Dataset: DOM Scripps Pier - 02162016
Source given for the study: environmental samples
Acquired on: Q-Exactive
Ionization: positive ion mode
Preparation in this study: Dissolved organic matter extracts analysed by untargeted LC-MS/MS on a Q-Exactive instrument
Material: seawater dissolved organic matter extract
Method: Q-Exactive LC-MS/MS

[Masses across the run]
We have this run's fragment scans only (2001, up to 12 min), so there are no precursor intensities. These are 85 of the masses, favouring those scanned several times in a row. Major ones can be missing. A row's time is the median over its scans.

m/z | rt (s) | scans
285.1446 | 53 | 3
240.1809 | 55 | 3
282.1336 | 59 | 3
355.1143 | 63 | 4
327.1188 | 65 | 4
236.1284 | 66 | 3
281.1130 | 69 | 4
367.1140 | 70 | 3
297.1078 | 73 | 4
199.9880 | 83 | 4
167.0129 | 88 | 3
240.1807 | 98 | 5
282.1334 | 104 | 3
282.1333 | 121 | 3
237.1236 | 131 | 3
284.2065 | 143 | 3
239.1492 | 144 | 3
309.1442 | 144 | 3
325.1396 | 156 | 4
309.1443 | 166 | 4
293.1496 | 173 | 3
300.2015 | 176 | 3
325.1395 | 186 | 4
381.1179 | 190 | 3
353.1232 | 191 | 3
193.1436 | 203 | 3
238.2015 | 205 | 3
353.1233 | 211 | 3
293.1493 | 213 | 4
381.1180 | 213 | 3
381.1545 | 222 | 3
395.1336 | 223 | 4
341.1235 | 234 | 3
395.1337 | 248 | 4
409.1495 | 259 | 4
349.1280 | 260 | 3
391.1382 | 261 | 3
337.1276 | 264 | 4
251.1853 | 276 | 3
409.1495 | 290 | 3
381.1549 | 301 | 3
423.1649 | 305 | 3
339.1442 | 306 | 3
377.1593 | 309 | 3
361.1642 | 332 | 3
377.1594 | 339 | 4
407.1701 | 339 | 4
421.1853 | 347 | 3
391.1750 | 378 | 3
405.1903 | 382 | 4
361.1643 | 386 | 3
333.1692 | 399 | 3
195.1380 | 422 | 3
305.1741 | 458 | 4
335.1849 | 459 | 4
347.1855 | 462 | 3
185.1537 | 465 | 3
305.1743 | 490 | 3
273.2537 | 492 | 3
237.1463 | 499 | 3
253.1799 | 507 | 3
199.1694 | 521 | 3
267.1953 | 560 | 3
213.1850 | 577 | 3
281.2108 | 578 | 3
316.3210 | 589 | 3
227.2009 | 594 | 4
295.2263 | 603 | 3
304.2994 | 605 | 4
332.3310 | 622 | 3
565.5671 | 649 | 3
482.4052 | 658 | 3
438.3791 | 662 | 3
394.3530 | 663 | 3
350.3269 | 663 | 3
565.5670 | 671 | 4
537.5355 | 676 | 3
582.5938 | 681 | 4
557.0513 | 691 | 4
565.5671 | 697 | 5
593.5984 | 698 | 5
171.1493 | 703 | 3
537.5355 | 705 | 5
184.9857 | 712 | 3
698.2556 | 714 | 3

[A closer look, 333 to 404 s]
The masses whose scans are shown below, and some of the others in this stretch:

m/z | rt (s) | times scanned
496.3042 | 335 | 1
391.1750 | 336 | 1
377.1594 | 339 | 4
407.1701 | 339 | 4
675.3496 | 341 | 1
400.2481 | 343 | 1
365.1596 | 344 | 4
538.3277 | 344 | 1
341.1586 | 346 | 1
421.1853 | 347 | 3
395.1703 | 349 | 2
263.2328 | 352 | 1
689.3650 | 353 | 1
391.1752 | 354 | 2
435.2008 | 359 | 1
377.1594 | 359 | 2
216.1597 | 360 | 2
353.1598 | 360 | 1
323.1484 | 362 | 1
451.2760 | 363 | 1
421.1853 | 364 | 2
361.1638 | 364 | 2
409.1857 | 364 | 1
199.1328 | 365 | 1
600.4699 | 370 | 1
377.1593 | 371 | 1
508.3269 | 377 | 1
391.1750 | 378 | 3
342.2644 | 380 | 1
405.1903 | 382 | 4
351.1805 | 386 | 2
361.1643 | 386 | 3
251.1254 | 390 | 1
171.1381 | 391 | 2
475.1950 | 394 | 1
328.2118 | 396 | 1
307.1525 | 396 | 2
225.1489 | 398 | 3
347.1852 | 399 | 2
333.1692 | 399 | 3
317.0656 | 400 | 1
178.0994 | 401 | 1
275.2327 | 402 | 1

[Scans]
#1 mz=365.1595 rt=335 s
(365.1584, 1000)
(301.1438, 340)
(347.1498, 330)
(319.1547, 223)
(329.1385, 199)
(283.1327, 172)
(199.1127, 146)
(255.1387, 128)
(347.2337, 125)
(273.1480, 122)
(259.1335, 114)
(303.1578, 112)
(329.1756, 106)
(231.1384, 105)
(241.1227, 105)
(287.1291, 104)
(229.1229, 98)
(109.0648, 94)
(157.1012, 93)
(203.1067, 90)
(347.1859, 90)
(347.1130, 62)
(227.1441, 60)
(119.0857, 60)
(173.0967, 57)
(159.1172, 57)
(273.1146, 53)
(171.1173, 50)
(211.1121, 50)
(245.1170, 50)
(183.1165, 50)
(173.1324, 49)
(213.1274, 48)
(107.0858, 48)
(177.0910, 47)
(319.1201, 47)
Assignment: Ion C19H25O7+, likely [M+H]+ of C19H24O7; structure open.
Peak assignments:
- m/z 365.1584 C19H25O7+ (precursor)
- m/z 347.1498 C19H23O6+
- m/z 329.1385 C19H21O5+
- m/z 319.1547 C18H23O5+
- m/z 301.1438 C18H21O4+
- m/z 287.1291 C17H19O4+
- m/z 283.1327 C18H19O3+
- m/z 273.1480 C17H21O3+
- m/z 259.1335 C16H19O3+
- m/z 255.1387 C17H19O2+
- m/z 245.1170 C15H17O3+
- m/z 241.1227 C16H17O2+
- m/z 231.1384 C15H19O2+
- m/z 229.1229 C15H17O2+
- m/z 227.1441 C16H19O+
- m/z 213.1274 C15H17O+
- m/z 211.1121 C15H15O+
- m/z 203.1067 C13H15O2+
- m/z 199.1127 C14H15O+
- m/z 183.1165 C14H15+
- m/z 177.0910 C11H13O2+
- m/z 173.1324 C13H17+
- m/z 173.0967 C12H13O+
- m/z 171.1173 C13H15+
- m/z 159.1172 C12H15+
- m/z 157.1012 C12H13+
- m/z 119.0857 C9H11+
- m/z 109.0648 C7H9O+
- m/z 107.0858 C8H11+

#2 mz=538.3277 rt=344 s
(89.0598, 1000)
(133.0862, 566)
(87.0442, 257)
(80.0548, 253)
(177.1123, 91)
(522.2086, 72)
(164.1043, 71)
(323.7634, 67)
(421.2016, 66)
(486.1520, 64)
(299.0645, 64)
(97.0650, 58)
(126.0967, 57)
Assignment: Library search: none. No confident formula. Small ions: 133.0862 C6H13O3+, 97.0650 C6H9O+, 89.0598 C4H9O2+, 87.0442 C4H7O2+.

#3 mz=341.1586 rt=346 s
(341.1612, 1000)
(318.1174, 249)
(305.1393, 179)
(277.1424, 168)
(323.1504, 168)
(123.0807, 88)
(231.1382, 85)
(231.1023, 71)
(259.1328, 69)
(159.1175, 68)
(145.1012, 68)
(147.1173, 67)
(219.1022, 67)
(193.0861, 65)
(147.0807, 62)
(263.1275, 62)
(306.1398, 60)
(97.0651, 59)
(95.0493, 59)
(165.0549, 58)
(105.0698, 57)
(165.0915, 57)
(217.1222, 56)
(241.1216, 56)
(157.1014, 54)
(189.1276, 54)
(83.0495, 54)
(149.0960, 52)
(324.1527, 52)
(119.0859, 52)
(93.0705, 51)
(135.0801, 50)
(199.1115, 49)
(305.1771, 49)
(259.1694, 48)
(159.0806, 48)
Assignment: Best ion formula, uncertain: C17H25O7+. Another ion of the same compound would help confirm this.
Peak assignments:
- m/z 341.1612 C17H25O7+ (precursor)
- m/z 323.1504 C17H23O6+
- m/z 305.1393 C17H21O5+
- m/z 263.1275 C15H19O4+
- m/z 259.1328 C16H19O3+
- m/z 231.1382 C15H19O2+
- m/z 231.1023 C14H15O3+
- m/z 219.1022 C13H15O3+
- m/z 217.1222 C14H17O2+
- m/z 199.1115 C14H15O+
- m/z 193.0861 C11H13O3+
- m/z 189.1276 C13H17O+
- m/z 165.0915 C10H13O2+
- m/z 165.0549 C9H9O3+
- m/z 159.1175 C12H15+
- m/z 159.0806 C11H11O+
- m/z 157.1014 C12H13+
- m/z 149.0960 C10H13O+
- m/z 147.1173 C11H15+
- m/z 147.0807 C10H11O+
- m/z 145.1012 C11H13+
- m/z 135.0801 C9H11O+
- m/z 123.0807 C8H11O+
- m/z 119.0859 C9H11+
- m/z 105.0698 C8H9+
- m/z 97.0651 C6H9O+
- m/z 95.0493 C6H7O+
- m/z 93.0705 C7H9+
- m/z 83.0495 C5H7O+

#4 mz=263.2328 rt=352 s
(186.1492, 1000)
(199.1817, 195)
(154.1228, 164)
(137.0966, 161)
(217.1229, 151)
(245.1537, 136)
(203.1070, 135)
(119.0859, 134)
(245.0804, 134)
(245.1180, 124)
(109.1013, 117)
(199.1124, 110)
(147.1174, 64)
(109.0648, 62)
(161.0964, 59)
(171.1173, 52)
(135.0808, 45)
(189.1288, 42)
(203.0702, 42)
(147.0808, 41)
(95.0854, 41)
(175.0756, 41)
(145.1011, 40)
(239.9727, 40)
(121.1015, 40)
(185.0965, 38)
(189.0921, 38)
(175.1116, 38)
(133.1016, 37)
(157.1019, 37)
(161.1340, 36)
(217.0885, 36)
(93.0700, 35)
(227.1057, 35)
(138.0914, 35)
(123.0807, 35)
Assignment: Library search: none. No confident formula.

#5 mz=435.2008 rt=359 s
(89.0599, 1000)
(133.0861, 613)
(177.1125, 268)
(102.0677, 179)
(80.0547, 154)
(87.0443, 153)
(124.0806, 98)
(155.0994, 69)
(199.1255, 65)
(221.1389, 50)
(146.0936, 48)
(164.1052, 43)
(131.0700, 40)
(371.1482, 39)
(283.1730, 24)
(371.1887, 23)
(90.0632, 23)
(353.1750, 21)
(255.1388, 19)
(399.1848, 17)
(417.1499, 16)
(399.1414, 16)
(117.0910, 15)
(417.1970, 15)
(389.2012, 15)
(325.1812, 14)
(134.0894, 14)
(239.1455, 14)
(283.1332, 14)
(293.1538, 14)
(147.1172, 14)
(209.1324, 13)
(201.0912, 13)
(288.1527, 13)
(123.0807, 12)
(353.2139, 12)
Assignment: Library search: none. Formula candidates: C23H31O8+, score 0.68. Top candidate: [M+H]+ of C23H30O8. Under C23H31O8+: fragments: 221.1389 C10H21O5+, 177.1125 C8H17O4+, 133.0861 C6H13O3+, 89.0599 C4H9O2+, 87.0443 C4H7O2+.

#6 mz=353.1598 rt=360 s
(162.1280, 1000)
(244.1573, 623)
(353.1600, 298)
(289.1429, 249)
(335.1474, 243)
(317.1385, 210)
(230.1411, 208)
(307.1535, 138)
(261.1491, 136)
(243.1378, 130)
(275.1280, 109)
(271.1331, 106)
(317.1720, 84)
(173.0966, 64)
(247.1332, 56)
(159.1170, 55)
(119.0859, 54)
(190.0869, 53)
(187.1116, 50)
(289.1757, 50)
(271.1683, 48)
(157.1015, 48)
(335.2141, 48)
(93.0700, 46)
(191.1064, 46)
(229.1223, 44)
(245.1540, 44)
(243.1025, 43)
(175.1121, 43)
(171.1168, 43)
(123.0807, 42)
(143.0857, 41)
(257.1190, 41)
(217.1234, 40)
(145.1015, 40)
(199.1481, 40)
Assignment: Best ion formula, uncertain: C18H25O7+.

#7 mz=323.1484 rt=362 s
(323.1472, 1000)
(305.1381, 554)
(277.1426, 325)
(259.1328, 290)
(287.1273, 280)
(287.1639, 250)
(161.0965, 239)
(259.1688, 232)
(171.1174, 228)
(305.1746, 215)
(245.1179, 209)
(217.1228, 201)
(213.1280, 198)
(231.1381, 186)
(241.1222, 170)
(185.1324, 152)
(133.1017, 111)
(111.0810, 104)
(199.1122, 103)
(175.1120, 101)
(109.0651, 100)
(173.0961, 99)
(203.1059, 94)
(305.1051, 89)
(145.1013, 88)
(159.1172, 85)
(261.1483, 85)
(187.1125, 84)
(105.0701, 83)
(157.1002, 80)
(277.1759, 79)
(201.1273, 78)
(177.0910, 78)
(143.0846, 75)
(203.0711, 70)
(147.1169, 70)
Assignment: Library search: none. No confident formula. Mass differences fit H2O to 305.1381, 2 H2O to 287.1273, CH2O2 to 277.1426, CH2O2 + H2O to 259.1328. Small ions: 171.1174 C13H15+, 159.1172 C12H15+, 147.1169 C11H15+, 145.1013 C11H13+, 133.1017 C10H13+, 111.0810 C7H11O+, 109.0651 C7H9O+, 105.0701 C8H9+.

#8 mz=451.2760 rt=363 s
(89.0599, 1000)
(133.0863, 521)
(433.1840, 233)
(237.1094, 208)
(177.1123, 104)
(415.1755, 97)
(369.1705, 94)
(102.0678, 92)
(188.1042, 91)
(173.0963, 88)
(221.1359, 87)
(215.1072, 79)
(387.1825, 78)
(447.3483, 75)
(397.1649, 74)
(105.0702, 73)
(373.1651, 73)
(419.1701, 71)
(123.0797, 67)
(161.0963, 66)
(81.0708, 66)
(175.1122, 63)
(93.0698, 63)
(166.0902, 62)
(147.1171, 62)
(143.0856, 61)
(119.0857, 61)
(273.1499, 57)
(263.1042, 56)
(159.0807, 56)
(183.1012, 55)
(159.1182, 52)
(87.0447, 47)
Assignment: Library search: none. No confident formula. Small ions: 147.1171 C11H15+, 143.0856 C11H11+, 133.0863 C6H13O3+, 119.0857 C9H11+, 105.0702 C8H9+, 93.0698 C7H9+, 89.0599 C4H9O2+.

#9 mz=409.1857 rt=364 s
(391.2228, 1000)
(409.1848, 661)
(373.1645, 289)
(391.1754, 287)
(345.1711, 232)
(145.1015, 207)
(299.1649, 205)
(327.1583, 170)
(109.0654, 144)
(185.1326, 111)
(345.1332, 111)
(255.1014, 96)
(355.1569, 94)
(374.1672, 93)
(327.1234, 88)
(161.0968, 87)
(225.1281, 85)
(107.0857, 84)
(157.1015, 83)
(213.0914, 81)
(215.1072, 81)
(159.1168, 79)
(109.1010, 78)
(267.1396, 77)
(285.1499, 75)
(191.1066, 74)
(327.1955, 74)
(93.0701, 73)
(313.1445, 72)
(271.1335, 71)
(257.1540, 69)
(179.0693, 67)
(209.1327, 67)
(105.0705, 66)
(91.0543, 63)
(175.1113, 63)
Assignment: Ion C21H29O8+, likely [M+H]+ of C21H28O8; structure open.
Peak assignments:
- m/z 409.1848 C21H29O8+ (precursor)
- m/z 391.1754 C21H27O7+
- m/z 373.1645 C21H25O6+
- m/z 345.1711 C20H25O5+
- m/z 345.1332 C19H21O6+
- m/z 327.1583 C20H23O4+
- m/z 327.1234 C19H19O5+
- m/z 313.1445 C19H21O4+
- m/z 299.1649 C19H23O3+
- m/z 285.1499 C18H21O3+
- m/z 271.1335 C17H19O3+
- m/z 257.1540 C17H21O2+
- m/z 225.1281 C16H17O+
- m/z 215.1072 C14H15O2+
- m/z 213.0914 C14H13O2+
- m/z 209.1327 C16H17+
- m/z 191.1066 C12H15O2+
- m/z 185.1326 C14H17+
- m/z 175.1113 C12H15O+
- m/z 161.0968 C11H13O+
- m/z 159.1168 C12H15+
- m/z 157.1015 C12H13+
- m/z 145.1015 C11H13+
- m/z 109.1010 C8H13+
- m/z 109.0654 C7H9O+
- m/z 107.0857 C8H11+
- m/z 105.0705 C8H9+
- m/z 93.0701 C7H9+
- m/z 91.0543 C7H7+

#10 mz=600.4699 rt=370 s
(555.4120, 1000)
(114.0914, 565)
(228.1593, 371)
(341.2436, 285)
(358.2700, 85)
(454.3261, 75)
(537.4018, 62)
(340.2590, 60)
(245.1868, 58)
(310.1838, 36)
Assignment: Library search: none. No confident formula. Mass differences fit C2H7N to 555.4120. Small ions: 114.0914 C6H12NO+.

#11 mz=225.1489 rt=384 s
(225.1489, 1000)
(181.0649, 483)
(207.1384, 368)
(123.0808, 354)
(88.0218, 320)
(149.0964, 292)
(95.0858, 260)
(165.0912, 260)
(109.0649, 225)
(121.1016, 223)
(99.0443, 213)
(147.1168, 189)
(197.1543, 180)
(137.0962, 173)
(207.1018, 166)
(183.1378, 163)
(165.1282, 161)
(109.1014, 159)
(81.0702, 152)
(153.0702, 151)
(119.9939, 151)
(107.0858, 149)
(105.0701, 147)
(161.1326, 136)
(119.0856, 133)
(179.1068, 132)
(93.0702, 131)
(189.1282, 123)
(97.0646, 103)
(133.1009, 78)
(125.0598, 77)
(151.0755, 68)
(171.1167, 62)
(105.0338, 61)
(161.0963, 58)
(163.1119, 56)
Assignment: The ion is C13H21O3+.
Peak assignments:
- m/z 225.1489 C13H21O3+ (precursor)
- m/z 207.1384 C13H19O2+
- m/z 197.1543 C12H21O2+
- m/z 189.1282 C13H17O+
- m/z 183.1378 C11H19O2+
- m/z 179.1068 C11H15O2+
- m/z 171.1167 C13H15+
- m/z 165.1282 C11H17O+
- m/z 165.0912 C10H13O2+
- m/z 163.1119 C11H15O+
- m/z 161.1326 C12H17+
- m/z 161.0963 C11H13O+
- m/z 151.0755 C9H11O2+
- m/z 149.0964 C10H13O+
- m/z 147.1168 C11H15+
- m/z 137.0962 C9H13O+
- m/z 133.1009 C10H13+
- m/z 125.0598 C7H9O2+
- m/z 123.0808 C8H11O+
- m/z 121.1016 C9H13+
- m/z 119.0856 C9H11+
- m/z 109.1014 C8H13+
- m/z 109.0649 C7H9O+
- m/z 107.0858 C8H11+
- m/z 105.0701 C8H9+
- m/z 105.0338 C7H5O+
- m/z 99.0443 C5H7O2+
- m/z 97.0646 C6H9O+
- m/z 95.0858 C7H11+
- m/z 93.0702 C7H9+
- m/z 81.0702 C6H9+

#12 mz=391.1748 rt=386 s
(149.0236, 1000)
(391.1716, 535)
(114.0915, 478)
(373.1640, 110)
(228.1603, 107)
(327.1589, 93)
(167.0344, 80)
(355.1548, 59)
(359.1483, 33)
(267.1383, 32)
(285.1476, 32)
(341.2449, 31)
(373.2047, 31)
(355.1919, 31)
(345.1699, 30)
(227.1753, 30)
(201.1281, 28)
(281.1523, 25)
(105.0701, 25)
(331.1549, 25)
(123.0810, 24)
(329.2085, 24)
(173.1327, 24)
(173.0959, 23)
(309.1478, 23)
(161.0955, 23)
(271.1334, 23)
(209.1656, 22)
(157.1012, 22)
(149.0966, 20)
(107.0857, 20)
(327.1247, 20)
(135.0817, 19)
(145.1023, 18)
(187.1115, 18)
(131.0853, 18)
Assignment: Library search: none. No confident formula. Mass differences fit H2O to 373.1640. Small ions: 114.0915 C6H12NO+.

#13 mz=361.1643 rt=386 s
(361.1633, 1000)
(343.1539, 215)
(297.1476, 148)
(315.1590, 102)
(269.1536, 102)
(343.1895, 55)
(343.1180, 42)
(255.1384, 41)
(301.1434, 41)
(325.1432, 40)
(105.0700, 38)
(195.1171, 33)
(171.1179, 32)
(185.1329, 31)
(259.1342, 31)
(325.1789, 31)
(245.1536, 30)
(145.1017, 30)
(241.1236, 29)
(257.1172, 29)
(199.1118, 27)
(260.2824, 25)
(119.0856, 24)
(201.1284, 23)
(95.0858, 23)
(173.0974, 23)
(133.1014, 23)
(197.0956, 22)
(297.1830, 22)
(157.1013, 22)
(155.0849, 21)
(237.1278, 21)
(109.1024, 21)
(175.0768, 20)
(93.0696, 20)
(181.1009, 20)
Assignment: Ion C20H25O6+, likely [M+H]+ of C20H24O6; structure open.
Peak assignments:
- m/z 361.1633 C20H25O6+ (precursor)
- m/z 343.1539 C20H23O5+
- m/z 325.1432 C20H21O4+
- m/z 315.1590 C19H23O4+
- m/z 301.1434 C18H21O4+
- m/z 269.1536 C18H21O2+
- m/z 259.1342 C16H19O3+
- m/z 257.1172 C16H17O3+
- m/z 255.1384 C17H19O2+
- m/z 245.1536 C16H21O2+
- m/z 241.1236 C16H17O2+
- m/z 237.1278 C17H17O+
- m/z 201.1284 C14H17O+
- m/z 199.1118 C14H15O+
- m/z 197.0956 C14H13O+
- m/z 195.1171 C15H15+
- m/z 185.1329 C14H17+
- m/z 181.1009 C14H13+
- m/z 171.1179 C13H15+
- m/z 157.1013 C12H13+
- m/z 155.0849 C12H11+
- m/z 145.1017 C11H13+
- m/z 133.1014 C10H13+
- m/z 119.0856 C9H11+
- m/z 105.0700 C8H9+
- m/z 95.0858 C7H11+
- m/z 93.0696 C7H9+

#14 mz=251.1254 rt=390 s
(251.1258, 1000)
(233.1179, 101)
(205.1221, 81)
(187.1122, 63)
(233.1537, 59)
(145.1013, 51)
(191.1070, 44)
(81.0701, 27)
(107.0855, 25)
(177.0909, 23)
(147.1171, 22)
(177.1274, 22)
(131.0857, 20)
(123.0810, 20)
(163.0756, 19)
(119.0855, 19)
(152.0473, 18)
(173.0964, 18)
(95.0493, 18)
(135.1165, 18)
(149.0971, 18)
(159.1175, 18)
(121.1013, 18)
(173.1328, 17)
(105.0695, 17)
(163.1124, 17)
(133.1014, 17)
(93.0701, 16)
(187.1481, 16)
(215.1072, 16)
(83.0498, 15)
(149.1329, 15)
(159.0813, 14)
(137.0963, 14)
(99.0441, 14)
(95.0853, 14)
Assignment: Ion C12H20NaO4+, likely [M+Na]+ of C12H20O4; structure open.
Peak assignments:
- m/z 251.1258 C12H20NaO4+ (precursor)
- m/z 191.1070 C12H15O2+
- m/z 177.1274 C12H17O+
- m/z 177.0909 C11H13O2+
- m/z 173.0964 C12H13O+
- m/z 163.1124 C11H15O+
- m/z 163.0756 C10H11O2+
- m/z 159.1175 C12H15+
- m/z 159.0813 C11H11O+
- m/z 149.1329 C11H17+
- m/z 149.0971 C10H13O+
- m/z 147.1171 C11H15+
- m/z 145.1013 C11H13+
- m/z 137.0963 C9H13O+
- m/z 135.1165 C10H15+
- m/z 133.1014 C10H13+
- m/z 131.0857 C10H11+
- m/z 123.0810 C8H11O+
- m/z 121.1013 C9H13+
- m/z 119.0855 C9H11+
- m/z 107.0855 C8H11+
- m/z 105.0695 C8H9+
- m/z 99.0441 C5H7O2+
- m/z 95.0853 C7H11+
- m/z 95.0493 C6H7O+
- m/z 93.0701 C7H9+
- m/z 83.0498 C5H7O+
- m/z 81.0701 C6H9+

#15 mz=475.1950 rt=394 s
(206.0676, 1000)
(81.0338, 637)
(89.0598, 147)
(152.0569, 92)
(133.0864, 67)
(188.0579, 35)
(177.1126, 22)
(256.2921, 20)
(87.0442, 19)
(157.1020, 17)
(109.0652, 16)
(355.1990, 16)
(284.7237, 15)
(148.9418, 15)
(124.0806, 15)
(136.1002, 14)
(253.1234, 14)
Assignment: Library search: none. No confident formula. Small ions: 133.0864 C6H13O3+, 89.0598 C4H9O2+, 81.0338 C5H5O+.

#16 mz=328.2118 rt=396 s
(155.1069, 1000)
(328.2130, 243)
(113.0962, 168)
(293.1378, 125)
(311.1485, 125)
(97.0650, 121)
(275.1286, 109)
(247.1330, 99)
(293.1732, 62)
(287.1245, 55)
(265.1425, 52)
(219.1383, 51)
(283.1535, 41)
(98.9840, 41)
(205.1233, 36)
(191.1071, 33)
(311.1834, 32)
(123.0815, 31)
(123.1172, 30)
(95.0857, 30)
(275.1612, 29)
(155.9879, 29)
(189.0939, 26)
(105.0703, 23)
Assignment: Best ion formula, uncertain: C17H30NO5+.
Peak assignments:
- m/z 328.2130 C17H30NO5+ (precursor)
- m/z 283.1535 C15H23O5+
- m/z 247.1330 C15H19O3+
- m/z 219.1383 C14H19O2+
- m/z 155.1069 C9H15O2+
- m/z 113.0962 C7H13O+
- m/z 97.0650 C6H9O+

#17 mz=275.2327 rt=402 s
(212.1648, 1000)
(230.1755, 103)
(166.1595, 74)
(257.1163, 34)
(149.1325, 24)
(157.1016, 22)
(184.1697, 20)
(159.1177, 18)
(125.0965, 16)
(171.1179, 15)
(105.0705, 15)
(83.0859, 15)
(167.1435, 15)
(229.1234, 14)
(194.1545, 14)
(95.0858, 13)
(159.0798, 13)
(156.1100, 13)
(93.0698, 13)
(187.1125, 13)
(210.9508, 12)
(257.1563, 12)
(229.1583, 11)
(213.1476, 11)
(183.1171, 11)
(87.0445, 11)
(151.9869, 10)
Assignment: Ion C14H31N2O3+, likely [M+NH4]+ of C14H27NO3; structure open.
Peak assignments:
- m/z 230.1755 C12H24NO3+
- m/z 212.1648 C12H22NO2+
- m/z 166.1595 C11H20N+
Candidates for C14H27NO3 [M+NH4]+, with the chance of each:
- 12-(dimethylamino)-12-oxododecanoic acid, CN(C)C(=O)CCCCCCCCCCC(=O)O: 0.25
- 12-(ethylamino)-12-oxododecanoic acid, CCNC(=O)CCCCCCCCCCC(=O)O: 0.21
- N-Lauroylglycine, CCCCCCCCCCCC(=O)NCC(=O)O: 0.03
- none of these: 0.51

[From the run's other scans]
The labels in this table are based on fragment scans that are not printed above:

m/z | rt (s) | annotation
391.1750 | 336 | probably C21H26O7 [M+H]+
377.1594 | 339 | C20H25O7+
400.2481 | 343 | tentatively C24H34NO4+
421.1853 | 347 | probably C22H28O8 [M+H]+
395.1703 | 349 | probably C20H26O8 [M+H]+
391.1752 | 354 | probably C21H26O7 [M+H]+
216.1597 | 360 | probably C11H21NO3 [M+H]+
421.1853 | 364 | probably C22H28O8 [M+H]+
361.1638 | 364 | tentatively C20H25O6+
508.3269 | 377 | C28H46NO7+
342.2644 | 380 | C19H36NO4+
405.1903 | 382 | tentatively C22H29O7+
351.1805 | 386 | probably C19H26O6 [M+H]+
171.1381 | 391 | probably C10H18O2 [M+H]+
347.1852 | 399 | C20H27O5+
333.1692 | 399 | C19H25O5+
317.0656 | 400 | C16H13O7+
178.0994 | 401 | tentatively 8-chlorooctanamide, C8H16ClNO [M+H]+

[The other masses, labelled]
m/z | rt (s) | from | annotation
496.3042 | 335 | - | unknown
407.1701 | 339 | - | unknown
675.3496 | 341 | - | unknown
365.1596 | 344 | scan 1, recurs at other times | probably C19H24O7 [M+H]+ (perhaps background, or a peak's tail)
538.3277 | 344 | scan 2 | unknown
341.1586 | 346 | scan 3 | tentatively C17H25O7+
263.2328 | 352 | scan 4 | unknown
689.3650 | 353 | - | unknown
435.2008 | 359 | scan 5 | unknown
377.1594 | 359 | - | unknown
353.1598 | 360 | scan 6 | tentatively C18H25O7+
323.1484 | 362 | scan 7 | unknown
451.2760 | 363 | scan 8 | unknown
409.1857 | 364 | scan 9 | probably C21H28O8 [M+H]+
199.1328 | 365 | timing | probably [M+H-NH3]+ of the molecule that gives 216.1597 (C11H21NO3)
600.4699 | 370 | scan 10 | unknown
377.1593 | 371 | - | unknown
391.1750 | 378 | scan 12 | unknown
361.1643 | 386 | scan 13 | probably C20H24O6 [M+H]+
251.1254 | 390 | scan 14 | probably C12H20O4 [M+Na]+
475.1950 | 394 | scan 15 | unknown
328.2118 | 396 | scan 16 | tentatively C17H30NO5+
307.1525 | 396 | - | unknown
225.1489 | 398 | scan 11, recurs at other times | C13H21O3+ (perhaps background, or a peak's tail)
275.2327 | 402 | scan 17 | probably C14H27NO3 [M+NH4]+

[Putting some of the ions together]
- At 360 s, 2 masses probably come from one molecule, C11H21NO3: 216.1597 [M+H]+ and 199.1328 [M+H-NH3]+.